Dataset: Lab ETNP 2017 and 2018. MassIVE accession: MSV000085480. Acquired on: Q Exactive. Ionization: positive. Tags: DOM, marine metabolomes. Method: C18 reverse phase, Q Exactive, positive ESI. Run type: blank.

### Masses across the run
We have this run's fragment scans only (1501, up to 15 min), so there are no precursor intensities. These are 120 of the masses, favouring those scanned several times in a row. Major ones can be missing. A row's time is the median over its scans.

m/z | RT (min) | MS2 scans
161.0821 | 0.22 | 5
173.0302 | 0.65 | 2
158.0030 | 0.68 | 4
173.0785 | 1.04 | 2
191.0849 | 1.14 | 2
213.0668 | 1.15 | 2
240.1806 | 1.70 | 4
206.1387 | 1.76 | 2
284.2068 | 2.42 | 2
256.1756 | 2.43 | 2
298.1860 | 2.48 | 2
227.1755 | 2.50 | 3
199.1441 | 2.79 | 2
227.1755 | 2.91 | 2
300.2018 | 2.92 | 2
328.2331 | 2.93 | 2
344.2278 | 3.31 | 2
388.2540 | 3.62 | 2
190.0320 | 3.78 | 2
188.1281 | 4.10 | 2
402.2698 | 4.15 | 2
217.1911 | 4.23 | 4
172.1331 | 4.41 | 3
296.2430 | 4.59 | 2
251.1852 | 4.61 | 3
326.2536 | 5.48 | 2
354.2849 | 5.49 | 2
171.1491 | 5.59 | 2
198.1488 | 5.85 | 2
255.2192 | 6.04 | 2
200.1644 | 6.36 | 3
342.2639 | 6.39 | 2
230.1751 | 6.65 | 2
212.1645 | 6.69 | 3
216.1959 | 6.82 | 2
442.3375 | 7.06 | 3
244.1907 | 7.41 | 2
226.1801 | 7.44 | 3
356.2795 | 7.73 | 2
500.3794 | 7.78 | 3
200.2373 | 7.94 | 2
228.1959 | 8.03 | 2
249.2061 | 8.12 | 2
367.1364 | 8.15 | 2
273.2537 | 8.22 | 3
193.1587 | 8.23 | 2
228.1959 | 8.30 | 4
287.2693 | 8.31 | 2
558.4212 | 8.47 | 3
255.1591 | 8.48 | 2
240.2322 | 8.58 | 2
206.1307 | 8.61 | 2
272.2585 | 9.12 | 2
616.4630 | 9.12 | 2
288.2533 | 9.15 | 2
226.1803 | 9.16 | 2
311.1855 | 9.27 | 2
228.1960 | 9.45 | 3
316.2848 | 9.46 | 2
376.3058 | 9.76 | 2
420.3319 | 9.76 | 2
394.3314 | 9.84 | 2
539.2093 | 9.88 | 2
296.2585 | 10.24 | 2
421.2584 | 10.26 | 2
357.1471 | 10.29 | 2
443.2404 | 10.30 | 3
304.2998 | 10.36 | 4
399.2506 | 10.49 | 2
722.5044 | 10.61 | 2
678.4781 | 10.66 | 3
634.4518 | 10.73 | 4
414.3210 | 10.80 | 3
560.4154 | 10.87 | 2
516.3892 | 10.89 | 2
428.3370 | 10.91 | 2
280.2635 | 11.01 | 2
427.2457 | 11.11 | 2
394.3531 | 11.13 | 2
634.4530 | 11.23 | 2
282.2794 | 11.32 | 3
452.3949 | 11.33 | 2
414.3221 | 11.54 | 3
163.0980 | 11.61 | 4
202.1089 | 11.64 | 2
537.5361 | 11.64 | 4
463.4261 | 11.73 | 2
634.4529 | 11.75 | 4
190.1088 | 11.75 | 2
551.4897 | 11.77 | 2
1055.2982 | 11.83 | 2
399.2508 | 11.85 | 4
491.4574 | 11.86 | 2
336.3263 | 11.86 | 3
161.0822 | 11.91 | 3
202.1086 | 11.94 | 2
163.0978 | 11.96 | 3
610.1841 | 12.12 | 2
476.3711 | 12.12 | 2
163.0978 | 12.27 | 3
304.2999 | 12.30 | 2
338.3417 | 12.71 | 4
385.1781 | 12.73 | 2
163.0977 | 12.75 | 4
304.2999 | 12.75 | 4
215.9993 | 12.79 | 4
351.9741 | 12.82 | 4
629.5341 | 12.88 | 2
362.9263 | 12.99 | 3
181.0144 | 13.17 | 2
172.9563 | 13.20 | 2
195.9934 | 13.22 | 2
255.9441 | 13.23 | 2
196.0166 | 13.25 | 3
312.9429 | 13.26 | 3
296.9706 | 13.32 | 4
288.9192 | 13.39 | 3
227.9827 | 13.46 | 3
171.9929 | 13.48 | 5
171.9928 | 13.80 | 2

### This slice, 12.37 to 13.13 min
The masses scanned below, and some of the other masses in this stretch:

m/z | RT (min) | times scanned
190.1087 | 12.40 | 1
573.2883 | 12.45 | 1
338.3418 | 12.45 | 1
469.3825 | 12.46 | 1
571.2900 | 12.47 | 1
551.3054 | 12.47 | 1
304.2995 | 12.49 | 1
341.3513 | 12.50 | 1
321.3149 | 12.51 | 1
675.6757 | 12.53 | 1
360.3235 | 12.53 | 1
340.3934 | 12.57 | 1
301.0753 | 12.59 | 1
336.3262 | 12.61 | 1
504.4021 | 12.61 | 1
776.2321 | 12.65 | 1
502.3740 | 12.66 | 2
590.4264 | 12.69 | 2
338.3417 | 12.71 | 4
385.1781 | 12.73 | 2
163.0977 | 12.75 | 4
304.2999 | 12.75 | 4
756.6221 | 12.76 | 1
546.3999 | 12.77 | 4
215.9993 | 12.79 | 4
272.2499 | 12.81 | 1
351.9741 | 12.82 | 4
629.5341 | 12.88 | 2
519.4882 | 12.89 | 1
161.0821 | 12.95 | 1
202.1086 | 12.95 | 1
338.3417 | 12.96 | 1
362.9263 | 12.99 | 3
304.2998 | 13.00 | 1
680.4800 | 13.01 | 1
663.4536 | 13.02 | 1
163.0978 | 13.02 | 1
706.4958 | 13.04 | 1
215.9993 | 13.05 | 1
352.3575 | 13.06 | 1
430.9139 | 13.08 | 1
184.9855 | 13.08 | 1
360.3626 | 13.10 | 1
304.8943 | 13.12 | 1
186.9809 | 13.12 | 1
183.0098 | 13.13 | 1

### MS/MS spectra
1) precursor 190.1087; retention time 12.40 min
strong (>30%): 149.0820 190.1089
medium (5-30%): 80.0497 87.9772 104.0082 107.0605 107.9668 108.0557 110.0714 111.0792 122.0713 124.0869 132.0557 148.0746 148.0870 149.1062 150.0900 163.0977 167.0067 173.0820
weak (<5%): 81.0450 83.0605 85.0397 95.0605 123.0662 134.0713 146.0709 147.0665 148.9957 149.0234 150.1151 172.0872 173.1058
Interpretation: The ion is C9H12N5+.
Annotated peaks: 190.1089 C9H12N5+ (precursor) | 173.0820 C9H9N4+ | 163.0977 C8H11N4+ | 150.0900 C7H10N4+• | 149.0820 C7H9N4+ | 148.0870 C8H10N3+ | 147.0665 C7H7N4+ | 132.0557 C7H6N3+ | 124.0869 C6H10N3+ | 122.0713 C6H8N3+ | 110.0714 C5H8N3+ | 108.0557 C5H6N3+ | 107.0605 C6H7N2+ | 95.0605 C5H7N2+ | 81.0450 C4H5N2+ | 80.0497 C5H6N+

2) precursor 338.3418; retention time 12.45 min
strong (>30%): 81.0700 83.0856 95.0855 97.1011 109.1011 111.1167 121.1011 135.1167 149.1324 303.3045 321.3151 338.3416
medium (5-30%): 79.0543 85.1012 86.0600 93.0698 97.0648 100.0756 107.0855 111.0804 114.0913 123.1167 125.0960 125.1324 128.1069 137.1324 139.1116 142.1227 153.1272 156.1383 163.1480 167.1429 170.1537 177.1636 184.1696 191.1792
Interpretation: Likely formula C22H43NO ([M+H]+, ion C22H44NO+).
Annotated peaks: 338.3416 C22H44NO+ (precursor) | 321.3151 C22H41O+ | 303.3045 C22H39+ | 184.1696 C11H22NO+ | 177.1636 C13H21+ | 170.1537 C10H20NO+ | 167.1429 C11H19O+ | 163.1480 C12H19+ | 156.1383 C9H18NO+ | 153.1272 C10H17O+ | 149.1324 C11H17+ | 142.1227 C8H16NO+ | 139.1116 C9H15O+ | 137.1324 C10H17+ | 135.1167 C10H15+ | 128.1069 C7H14NO+ | 125.1324 C9H17+ | 125.0960 C8H13O+ | 123.1167 C9H15+ | 121.1011 C9H13+ | 114.0913 C6H12NO+ | 111.1167 C8H15+ | 111.0804 C7H11O+ | 109.1011 C8H13+ | 107.0855 C8H11+ | 100.0756 C5H10NO+ | 97.1011 C7H13+ | 97.0648 C6H9O+ | 95.0855 C7H11+ | 93.0698 C7H9+ | 86.0600 C4H8NO+ | 85.1012 C6H13+ | 83.0856 C6H11+ | 81.0700 C6H9+ | 79.0543 C6H7+

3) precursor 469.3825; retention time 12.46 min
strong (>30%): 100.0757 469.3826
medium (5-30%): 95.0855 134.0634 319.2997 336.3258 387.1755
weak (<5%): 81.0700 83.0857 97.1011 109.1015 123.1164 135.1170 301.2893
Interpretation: Tentative formulas, best first: C27H53N2O2S+, score 0.87. Top candidate: [M+H]+ of C27H52N2O2S. If C27H53N2O2S+: fragment formulas: 336.3258 C22H42NO+, 319.2997 C22H39O+, 301.2893 C22H37+, 134.0634 C5H12NOS+, 100.0757 C5H10NO+, 95.0855 C7H11+, 81.0700 C6H9+.

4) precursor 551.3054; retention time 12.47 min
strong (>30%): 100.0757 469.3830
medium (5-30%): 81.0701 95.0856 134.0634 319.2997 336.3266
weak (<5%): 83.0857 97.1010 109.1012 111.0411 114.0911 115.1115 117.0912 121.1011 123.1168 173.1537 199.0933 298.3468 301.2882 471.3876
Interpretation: By mass alone: 100.0757 C5H10NO+, 95.0856 C7H11+, 81.0701 C6H9+.

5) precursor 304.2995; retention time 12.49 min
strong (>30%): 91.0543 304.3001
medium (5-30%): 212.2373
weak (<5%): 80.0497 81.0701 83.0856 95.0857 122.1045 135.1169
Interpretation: Benzododecinium, CCCCCCCCCCCC[N+](C)(C)Cc1ccccc1 or a close isomer (C21H38N, [M]+). Likely class: Benzene and substituted derivatives.
Annotated peaks: 304.3001 C21H38N+ (precursor) | 212.2373 C14H30N+ | 91.0543 C7H7+ | 80.0497 C5H6N+

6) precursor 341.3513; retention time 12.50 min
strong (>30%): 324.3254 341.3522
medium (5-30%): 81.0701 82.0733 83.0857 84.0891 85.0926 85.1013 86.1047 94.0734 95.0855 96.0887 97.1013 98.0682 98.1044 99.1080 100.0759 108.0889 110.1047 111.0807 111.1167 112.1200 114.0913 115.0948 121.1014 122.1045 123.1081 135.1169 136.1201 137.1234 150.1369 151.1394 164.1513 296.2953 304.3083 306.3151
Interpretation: Mass differences fit NH3 to 324.3254, H2O + NH3 to 306.3151. By mass alone: 135.1169 C10H15+, 121.1014 C9H13+, 114.0913 C6H12NO+, 111.1167 C8H15+, 111.0807 C7H11O+, 100.0759 C5H10NO+, 97.1013 C7H13+, 95.0855 C7H11+, 85.1013 C6H13+, 83.0857 C6H11+, 81.0701 C6H9+.

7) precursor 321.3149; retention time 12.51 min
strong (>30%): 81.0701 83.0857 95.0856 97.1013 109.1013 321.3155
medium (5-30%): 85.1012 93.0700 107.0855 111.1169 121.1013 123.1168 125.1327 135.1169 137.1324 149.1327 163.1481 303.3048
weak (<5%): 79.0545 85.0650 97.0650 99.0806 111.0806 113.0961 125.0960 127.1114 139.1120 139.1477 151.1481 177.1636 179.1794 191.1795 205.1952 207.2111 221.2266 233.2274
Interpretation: Appears at about the same time as scan 2, and together they fit one molecule, C22H43NO, as [M+H]+ there and [M+H-NH3]+ here. The ion is then C22H41O+.
Annotated peaks: 321.3155 C22H41O+ (precursor) | 303.3048 C22H39+ | 233.2274 C17H29+ | 205.1952 C15H25+ | 179.1794 C13H23+ | 177.1636 C13H21+ | 163.1481 C12H19+ | 151.1481 C11H19+ | 149.1327 C11H17+ | 139.1120 C9H15O+ | 137.1324 C10H17+ | 135.1169 C10H15+ | 125.1327 C9H17+ | 123.1168 C9H15+ | 121.1013 C9H13+ | 113.0961 C7H13O+ | 111.1169 C8H15+ | 111.0806 C7H11O+ | 109.1013 C8H13+ | 107.0855 C8H11+ | 99.0806 C6H11O+ | 97.1013 C7H13+ | 97.0650 C6H9O+ | 95.0856 C7H11+ | 93.0700 C7H9+ | 85.1012 C6H13+ | 85.0650 C5H9O+ | 83.0857 C6H11+ | 81.0701 C6H9+ | 79.0545 C6H7+

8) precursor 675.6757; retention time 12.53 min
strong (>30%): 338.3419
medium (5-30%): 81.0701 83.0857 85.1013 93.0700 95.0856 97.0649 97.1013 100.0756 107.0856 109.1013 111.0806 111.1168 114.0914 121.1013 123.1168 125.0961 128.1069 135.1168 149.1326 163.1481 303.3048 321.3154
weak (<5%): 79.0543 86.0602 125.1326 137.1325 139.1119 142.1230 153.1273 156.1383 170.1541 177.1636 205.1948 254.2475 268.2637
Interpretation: Elutes with scan 2, and together they fit one molecule, C22H43NO, as [M+H]+ there and [2M+H]+ here. That would make the ion C44H87N2O2+.
Annotated peaks: 338.3419 C22H44NO+ | 321.3154 C22H41O+ | 303.3048 C22H39+ | 177.1636 C13H21+ | 163.1481 C12H19+ | 149.1326 C11H17+ | 142.1230 C8H16NO+ | 139.1119 C9H15O+ | 137.1325 C10H17+ | 135.1168 C10H15+ | 128.1069 C7H14NO+ | 125.1326 C9H17+ | 125.0961 C8H13O+ | 123.1168 C9H15+ | 121.1013 C9H13+ | 114.0914 C6H12NO+ | 111.1168 C8H15+ | 111.0806 C7H11O+ | 109.1013 C8H13+ | 107.0856 C8H11+ | 100.0756 C5H10NO+ | 97.1013 C7H13+ | 97.0649 C6H9O+ | 95.0856 C7H11+ | 93.0700 C7H9+ | 85.1013 C6H13+ | 83.0857 C6H11+ | 81.0701 C6H9+

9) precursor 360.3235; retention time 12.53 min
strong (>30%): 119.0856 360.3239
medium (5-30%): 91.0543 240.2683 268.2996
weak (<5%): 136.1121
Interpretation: Elutes with scan 2, and the two masses fit one molecule, C22H43NO, as [M+H]+ there and [M+Na]+ here. A weak lead: FA 22:1 amide, C22H43NO, [M+Na]+. This ion alone may not settle the call.
Annotated peaks: 360.3239 C22H43NNaO+ (precursor) | 268.2996 C18H38N+ | 240.2683 C16H34N+ | 119.0856 C9H11+ | 91.0543 C7H7+

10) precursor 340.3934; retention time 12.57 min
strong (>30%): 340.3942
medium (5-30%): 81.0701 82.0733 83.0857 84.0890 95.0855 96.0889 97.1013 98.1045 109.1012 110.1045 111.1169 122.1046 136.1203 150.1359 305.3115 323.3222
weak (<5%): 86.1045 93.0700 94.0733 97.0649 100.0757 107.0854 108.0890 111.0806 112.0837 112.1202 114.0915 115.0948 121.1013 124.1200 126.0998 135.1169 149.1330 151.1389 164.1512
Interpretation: By mass alone: 135.1169 C10H15+, 121.1013 C9H13+, 114.0915 C6H12NO+, 111.1169 C8H15+, 111.0806 C7H11O+, 109.1012 C8H13+, 107.0854 C8H11+, 100.0757 C5H10NO+, 97.1013 C7H13+, 97.0649 C6H9O+, 95.0855 C7H11+, 93.0700 C7H9+, 83.0857 C6H11+, 81.0701 C6H9+.

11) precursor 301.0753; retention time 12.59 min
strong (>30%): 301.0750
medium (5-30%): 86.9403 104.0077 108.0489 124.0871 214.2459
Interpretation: Best ion formula, uncertain: C14H13N4O2S+.

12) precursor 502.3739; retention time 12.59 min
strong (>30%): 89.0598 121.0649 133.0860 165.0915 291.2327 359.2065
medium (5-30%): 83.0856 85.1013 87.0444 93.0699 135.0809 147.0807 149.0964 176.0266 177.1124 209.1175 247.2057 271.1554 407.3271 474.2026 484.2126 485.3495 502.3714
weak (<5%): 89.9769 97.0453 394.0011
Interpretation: Likely formula C27H48O7 ([M+NH4]+, ion C27H52NO7+). Likely class: Benzene and substituted derivatives.
Ranked candidates for C27H48O7 [M+NH4]+: CCCCCCC(C)(C)c1ccc(OCCOCCOCCOCCOCCOCCO)cc1 (0.21) | CCCCCCCCCc1ccc(OCCOCCOCCOCCOCCOCCO)cc1 (0.14) | none of these (0.65)
Annotated peaks: 502.3714 C27H52NO7+ (precursor) | 359.2065 C18H31O7+ | 247.2057 C17H27O+ | 209.1175 C12H17O3+ | 165.0915 C10H13O2+ | 149.0964 C10H13O+ | 147.0807 C10H11O+ | 135.0809 C9H11O+ | 121.0649 C8H9O+ | 93.0699 C7H9+ | 87.0444 C4H7O2+ | 85.1013 C6H13+ | 83.0856 C6H11+

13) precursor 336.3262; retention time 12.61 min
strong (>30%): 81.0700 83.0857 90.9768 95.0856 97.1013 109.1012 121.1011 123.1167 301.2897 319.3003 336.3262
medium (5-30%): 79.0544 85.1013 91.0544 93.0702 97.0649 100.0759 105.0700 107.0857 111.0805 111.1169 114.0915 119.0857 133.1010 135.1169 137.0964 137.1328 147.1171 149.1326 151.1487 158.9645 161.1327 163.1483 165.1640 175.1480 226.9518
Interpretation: Likely formula C22H41NO ([M+H]+, ion C22H42NO+).
Annotated peaks: 336.3262 C22H42NO+ (precursor) | 319.3003 C22H39O+ | 301.2897 C22H37+ | 175.1480 C13H19+ | 165.1640 C12H21+ | 163.1483 C12H19+ | 161.1327 C12H17+ | 151.1487 C11H19+ | 149.1326 C11H17+ | 147.1171 C11H15+ | 137.1328 C10H17+ | 137.0964 C9H13O+ | 135.1169 C10H15+ | 133.1010 C10H13+ | 123.1167 C9H15+ | 121.1011 C9H13+ | 119.0857 C9H11+ | 114.0915 C6H12NO+ | 111.1169 C8H15+ | 111.0805 C7H11O+ | 109.1012 C8H13+ | 107.0857 C8H11+ | 105.0700 C8H9+ | 100.0759 C5H10NO+ | 97.1013 C7H13+ | 97.0649 C6H9O+ | 95.0856 C7H11+ | 93.0702 C7H9+ | 91.0544 C7H7+ | 85.1013 C6H13+ | 83.0857 C6H11+ | 81.0700 C6H9+ | 79.0544 C6H7+

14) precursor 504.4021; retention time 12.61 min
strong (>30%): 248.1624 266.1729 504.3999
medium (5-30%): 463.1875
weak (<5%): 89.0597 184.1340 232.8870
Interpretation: Tentative formulas, best first: C29H55NNaO4+, score 0.10.

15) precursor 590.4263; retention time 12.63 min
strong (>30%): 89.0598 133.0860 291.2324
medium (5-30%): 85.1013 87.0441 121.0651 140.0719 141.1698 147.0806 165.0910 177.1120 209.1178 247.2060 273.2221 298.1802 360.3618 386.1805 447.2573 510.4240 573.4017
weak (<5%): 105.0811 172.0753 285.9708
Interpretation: [M+NH4]+ of C31H56O9; a weak lead is CCCCCCCCCc1ccc(OCCOCCOCCOCCOCCOCCOCCOCCO)cc1 or something close to it. Likely class: Phenol ethers.
Ranked candidates for C31H56O9 [M+NH4]+: CCCCCCCCCc1ccc(OCCOCCOCCOCCOCCOCCOCCOCCO)cc1 (0.30) | CCCCCCC(C)(C)c1ccc(OCCOCCOCCOCCOCCOCCOCCOCCO)cc1 (0.20) | none of these (0.50)
Annotated peaks: 573.4017 C31H57O9+ | 360.3618 C25H46N+ | 298.1802 C19H24NO2+ | 291.2324 C19H31O2+ | 273.2221 C19H29O+ | 247.2060 C17H27O+ | 209.1178 C12H17O3+ | 172.0753 C11H10NO+ | 165.0910 C10H13O2+ | 147.0806 C10H11O+ | 121.0651 C8H9O+ | 87.0441 C4H7O2+ | 85.1013 C6H13+

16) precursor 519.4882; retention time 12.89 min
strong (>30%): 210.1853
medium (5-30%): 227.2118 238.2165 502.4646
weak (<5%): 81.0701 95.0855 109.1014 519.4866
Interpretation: The ion is C33H63N2O2+.
Annotated peaks: 519.4866 C33H63N2O2+ (precursor) | 238.2165 C15H28NO+ | 227.2118 C13H27N2O+ | 210.1853 C13H24NO+

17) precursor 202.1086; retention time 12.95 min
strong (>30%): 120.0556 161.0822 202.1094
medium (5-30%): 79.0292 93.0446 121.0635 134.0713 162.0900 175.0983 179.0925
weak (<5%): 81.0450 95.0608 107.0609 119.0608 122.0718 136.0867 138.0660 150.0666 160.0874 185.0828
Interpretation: The ion is C10H12N5+.
Annotated peaks: 202.1094 C10H12N5+ (precursor) | 175.0983 C9H11N4+ | 161.0822 C8H9N4+ | 134.0713 C7H8N3+ | 120.0556 C6H6N3+ | 93.0446 C5H5N2+ | 79.0292 C4H3N2+

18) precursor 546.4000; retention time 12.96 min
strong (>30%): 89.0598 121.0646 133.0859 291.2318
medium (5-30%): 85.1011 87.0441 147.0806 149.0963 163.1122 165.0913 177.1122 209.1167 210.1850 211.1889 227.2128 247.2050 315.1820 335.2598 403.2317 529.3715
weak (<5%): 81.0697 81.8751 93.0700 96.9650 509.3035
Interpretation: The ion is C29H56NO8+. Likely class: Benzene and substituted derivatives.
Annotated peaks: 403.2317 C20H35O8+ | 291.2318 C19H31O2+ | 247.2050 C17H27O+ | 210.1850 C13H24NO+ | 209.1167 C12H17O3+ | 165.0913 C10H13O2+ | 163.1122 C11H15O+ | 149.0963 C10H13O+ | 147.0806 C10H11O+ | 121.0646 C8H9O+ | 93.0700 C7H9+ | 87.0441 C4H7O2+ | 85.1011 C6H13+ | 81.0697 C6H9+

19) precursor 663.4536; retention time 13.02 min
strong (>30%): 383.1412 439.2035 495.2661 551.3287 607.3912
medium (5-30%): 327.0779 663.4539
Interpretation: Tris(2,4-di-tert-butylphenyl)phosphate, C42H63O4P, [M+H]+, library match (level 2). SMILES CC(C)(C)c1ccc(OP(=O)(Oc2ccc(C(C)(C)C)cc2C(C)(C)C)Oc2ccc(C(C)(C)C)cc2C(C)(C)C)c(C(C)(C)C)c1.
Annotated peaks: 663.4539 C42H64O4P+ (precursor) | 607.3912 C38H56O4P+ | 551.3287 C34H48O4P+ | 495.2661 C30H40O4P+ | 439.2035 C26H32O4P+ | 383.1412 C22H24O4P+

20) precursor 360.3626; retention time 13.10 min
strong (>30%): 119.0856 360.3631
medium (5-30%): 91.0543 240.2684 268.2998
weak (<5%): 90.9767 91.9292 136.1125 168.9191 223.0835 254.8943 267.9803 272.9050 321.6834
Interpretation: Likely formula C25H46N ([M]+, ion C25H46N+).
Ranked candidates for C25H46N [M]+: (4-ethylphenyl)methyl-dimethyl-tetradecylazanium, CCCCCCCCCCCCCC[N+](C)(C)Cc1ccc(CC)cc1 (0.49) | Cetalkonium, CCCCCCCCCCCCCCCC[N+](C)(C)Cc1ccccc1 (0.13) | none of these (0.38)
Annotated peaks: 360.3631 C25H46N+ (precursor) | 268.2998 C18H38N+ | 240.2684 C16H34N+ | 136.1125 C9H14N+ | 119.0856 C9H11+ | 91.0543 C7H7+

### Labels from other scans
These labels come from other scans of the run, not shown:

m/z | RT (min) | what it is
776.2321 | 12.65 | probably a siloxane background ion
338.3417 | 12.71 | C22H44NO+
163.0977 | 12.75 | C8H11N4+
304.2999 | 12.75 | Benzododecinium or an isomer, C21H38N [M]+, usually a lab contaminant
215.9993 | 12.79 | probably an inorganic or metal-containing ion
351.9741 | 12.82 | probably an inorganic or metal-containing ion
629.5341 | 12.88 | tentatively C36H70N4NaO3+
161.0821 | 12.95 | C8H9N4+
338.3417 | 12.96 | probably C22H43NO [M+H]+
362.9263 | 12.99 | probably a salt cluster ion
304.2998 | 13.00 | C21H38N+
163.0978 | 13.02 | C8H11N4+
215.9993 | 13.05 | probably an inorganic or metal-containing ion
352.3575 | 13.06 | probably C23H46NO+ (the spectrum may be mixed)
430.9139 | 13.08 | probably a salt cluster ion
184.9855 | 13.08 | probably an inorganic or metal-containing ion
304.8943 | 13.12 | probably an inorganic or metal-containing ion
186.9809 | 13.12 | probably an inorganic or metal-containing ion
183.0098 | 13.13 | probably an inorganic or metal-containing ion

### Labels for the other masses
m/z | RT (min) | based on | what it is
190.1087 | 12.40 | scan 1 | C9H12N5+
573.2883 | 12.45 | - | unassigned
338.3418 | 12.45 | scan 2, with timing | probably [M+H]+ of the molecule that gives 360.3235 (tentatively FA 22:1 amide), usually a lab contaminant
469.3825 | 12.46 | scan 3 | unassigned
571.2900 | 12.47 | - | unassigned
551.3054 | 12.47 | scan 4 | unassigned
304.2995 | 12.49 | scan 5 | Benzododecinium or an isomer, C21H38N [M]+, usually a lab contaminant
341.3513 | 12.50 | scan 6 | unassigned
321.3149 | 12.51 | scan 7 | C22H41O+
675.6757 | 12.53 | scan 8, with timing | probably [2M+H]+ of the molecule that gives 360.3235 (tentatively FA 22:1 amide), usually a lab contaminant
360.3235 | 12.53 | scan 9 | tentatively FA 22:1 amide, C22H43NO [M+Na]+, usually a lab contaminant
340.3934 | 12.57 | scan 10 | unassigned
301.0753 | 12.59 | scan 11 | tentatively C14H13N4O2S+
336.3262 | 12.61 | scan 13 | probably C22H41NO [M+H]+
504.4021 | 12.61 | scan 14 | unassigned
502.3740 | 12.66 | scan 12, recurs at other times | probably C27H48O7 [M+NH4]+ (perhaps background, or a peak's tail)
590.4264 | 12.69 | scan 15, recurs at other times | tentatively CCCCCCCCCc1ccc(OCCOCCOCCOCCOCCOCCOCCOCCO)cc1 or an isomer, C31H56O9 [M+NH4]+, usually a lab contaminant (perhaps background, or a peak's tail)
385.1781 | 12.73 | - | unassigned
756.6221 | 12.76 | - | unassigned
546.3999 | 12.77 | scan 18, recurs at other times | C29H56NO8+ (perhaps background, or a peak's tail)
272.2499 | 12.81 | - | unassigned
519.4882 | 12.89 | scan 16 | C33H63N2O2+
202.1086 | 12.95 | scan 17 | C10H12N5+
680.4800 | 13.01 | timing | probably [M+NH4]+ of the molecule that gives 663.4536 (putatively Tris(2,4-di-tert-butylphenyl)phosphate), usually a lab contaminant
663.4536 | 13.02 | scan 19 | putatively Tris(2,4-di-tert-butylphenyl)phosphate, C42H63O4P [M+H]+, usually a lab contaminant
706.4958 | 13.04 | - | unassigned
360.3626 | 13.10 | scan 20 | probably C25H46N [M]+

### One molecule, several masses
- At 12.53 min, 3 masses probably come from one molecule, tentatively FA 22:1 amide (C22H43NO), usually a lab contaminant: 360.3235 [M+Na]+, 338.3418 [M+H]+ and 675.6757 [2M+H]+.
- At 13.02 min, 2 masses probably come from one molecule, putatively Tris(2,4-di-tert-butylphenyl)phosphate (C42H63O4P), usually a lab contaminant: 663.4536 [M+H]+ and 680.4800 [M+NH4]+.